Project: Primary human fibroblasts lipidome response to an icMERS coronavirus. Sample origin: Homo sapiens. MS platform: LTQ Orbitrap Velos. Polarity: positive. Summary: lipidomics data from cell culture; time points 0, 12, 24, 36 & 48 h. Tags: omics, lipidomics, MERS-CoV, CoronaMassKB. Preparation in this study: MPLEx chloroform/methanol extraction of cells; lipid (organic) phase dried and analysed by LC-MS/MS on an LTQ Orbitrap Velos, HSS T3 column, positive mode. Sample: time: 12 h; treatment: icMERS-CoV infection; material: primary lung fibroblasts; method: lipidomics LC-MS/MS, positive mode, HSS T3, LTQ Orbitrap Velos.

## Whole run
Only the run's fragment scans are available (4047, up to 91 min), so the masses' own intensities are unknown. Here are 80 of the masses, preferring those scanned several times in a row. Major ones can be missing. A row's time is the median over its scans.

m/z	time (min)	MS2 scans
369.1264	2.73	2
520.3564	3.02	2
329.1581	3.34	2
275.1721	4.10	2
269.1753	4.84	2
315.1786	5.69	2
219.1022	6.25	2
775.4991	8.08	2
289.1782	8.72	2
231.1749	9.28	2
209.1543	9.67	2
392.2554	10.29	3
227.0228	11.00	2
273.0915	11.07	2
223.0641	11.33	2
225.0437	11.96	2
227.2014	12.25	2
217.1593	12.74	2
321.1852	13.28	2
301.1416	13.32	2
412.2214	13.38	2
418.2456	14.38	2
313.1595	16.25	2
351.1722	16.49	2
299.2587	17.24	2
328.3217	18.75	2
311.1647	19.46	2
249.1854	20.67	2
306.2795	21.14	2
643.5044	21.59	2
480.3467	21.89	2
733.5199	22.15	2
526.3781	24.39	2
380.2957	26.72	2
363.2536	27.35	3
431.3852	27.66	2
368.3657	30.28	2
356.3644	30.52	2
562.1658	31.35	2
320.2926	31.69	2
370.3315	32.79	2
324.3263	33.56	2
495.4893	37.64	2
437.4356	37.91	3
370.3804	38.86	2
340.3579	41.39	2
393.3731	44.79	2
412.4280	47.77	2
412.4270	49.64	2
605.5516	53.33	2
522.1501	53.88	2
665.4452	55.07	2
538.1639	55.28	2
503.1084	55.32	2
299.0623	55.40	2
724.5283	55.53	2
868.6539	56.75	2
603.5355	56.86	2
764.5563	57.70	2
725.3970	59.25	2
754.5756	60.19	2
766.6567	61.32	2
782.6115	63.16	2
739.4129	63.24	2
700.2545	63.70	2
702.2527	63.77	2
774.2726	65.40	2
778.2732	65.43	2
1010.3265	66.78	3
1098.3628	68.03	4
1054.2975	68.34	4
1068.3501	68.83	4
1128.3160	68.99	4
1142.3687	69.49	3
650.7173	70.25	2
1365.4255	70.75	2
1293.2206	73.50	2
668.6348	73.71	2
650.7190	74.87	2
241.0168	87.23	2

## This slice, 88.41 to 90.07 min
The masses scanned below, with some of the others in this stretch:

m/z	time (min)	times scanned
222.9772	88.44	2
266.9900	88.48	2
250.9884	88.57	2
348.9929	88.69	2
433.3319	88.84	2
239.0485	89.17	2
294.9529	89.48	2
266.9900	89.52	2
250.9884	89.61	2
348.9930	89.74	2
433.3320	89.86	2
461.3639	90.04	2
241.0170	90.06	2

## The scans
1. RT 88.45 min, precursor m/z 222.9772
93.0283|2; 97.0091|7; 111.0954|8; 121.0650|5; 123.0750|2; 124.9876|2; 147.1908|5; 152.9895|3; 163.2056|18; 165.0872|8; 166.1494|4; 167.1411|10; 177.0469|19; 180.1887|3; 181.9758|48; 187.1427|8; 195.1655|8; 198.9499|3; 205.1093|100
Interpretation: Reads as inorganic or metal-containing ion. This scan alone may not settle the call.

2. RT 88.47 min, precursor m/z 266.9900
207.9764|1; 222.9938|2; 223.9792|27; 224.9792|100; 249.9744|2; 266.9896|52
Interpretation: Reads as inorganic or metal-containing ion.

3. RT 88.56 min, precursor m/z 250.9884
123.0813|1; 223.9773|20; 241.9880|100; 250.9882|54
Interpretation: Reads as inorganic or metal-containing ion.

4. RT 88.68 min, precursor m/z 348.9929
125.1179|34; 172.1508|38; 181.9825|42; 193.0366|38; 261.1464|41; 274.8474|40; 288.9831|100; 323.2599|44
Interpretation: Tentative composition C8H10KN2O11+. This scan alone may not settle the call.

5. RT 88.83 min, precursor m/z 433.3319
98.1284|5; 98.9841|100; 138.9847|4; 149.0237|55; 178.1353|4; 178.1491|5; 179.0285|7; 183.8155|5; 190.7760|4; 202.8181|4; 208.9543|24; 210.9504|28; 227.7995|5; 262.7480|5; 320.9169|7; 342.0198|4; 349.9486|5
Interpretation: Tentative composition C27H45O4+. Much of the strong signal is not assigned to this ion.

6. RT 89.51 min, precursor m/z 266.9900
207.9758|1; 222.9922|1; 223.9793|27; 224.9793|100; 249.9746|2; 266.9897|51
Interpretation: Reads as inorganic or metal-containing ion.

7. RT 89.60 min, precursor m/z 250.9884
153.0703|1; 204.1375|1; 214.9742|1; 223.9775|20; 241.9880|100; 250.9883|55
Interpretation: Reads as inorganic or metal-containing ion.

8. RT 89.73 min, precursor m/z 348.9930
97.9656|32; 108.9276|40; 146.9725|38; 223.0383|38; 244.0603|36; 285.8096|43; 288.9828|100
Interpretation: Reads as inorganic or metal-containing ion.

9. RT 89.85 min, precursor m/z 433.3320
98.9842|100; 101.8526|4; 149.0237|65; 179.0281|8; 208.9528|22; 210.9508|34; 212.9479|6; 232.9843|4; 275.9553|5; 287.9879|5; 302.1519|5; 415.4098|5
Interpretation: Tentative composition C27H45O4+. Much of the strong signal is not assigned to this ion.

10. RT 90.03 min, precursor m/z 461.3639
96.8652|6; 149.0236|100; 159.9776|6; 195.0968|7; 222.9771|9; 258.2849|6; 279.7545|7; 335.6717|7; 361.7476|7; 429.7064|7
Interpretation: Tentative composition C29H49O4+.
Chance of each structure for C29H48O4 [M+H]+: 20% 1-O-decyl 2-O-undecyl benzene-1,2-dicarboxylate, CCCCCCCCCCCOC(=O)c1ccccc1C(=O)OCCCCCCCCCC; 5% 1-O-decyl 2-O-(9-methyldecyl) benzene-1,2-dicarboxylate, CCCCCCCCCCOC(=O)c1ccccc1C(=O)OCCCCCCCCC(C)C; 4% 1-O-hexadecyl 2-O-(3-methylbutyl) benzene-1,2-dicarboxylate, CCCCCCCCCCCCCCCCOC(=O)c1ccccc1C(=O)OCCC(C)C; 3% CCCCCCCCCCCCCCOC(=O)c1ccccc1C(=O)OC(C)CCC(C)C; 3% 2-O-(8-methylnonyl) 1-O-undecyl benzene-1,2-dicarboxylate, CCCCCCCCCCCOC(=O)c1ccccc1C(=O)OCCCCCCCC(C)C; 65% something else
Peaks: 149.0236 C8H5O3+

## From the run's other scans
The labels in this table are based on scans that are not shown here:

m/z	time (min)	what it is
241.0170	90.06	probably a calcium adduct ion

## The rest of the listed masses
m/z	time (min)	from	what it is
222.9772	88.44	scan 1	probably an inorganic or metal-containing ion
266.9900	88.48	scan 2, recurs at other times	probably an inorganic or metal-containing ion (perhaps background, or a peak's tail)
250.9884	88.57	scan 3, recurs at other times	probably an inorganic or metal-containing ion (perhaps background, or a peak's tail)
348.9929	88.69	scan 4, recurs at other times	tentatively C8H10KN2O11+ (perhaps background, or a peak's tail)
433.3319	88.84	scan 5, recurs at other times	tentatively C27H45O4+ (the spectrum may be mixed) (perhaps background, or a peak's tail)
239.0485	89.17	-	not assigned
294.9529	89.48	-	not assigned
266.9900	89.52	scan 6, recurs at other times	probably an inorganic or metal-containing ion (perhaps background, or a peak's tail)
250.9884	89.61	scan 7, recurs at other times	probably an inorganic or metal-containing ion (perhaps background, or a peak's tail)
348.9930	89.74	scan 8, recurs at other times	probably an inorganic or metal-containing ion (perhaps background, or a peak's tail)
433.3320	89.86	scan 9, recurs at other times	tentatively C27H45O4+ (the spectrum may be mixed) (perhaps background, or a peak's tail)
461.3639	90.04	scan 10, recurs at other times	tentatively C29H49O4+ (perhaps background, or a peak's tail)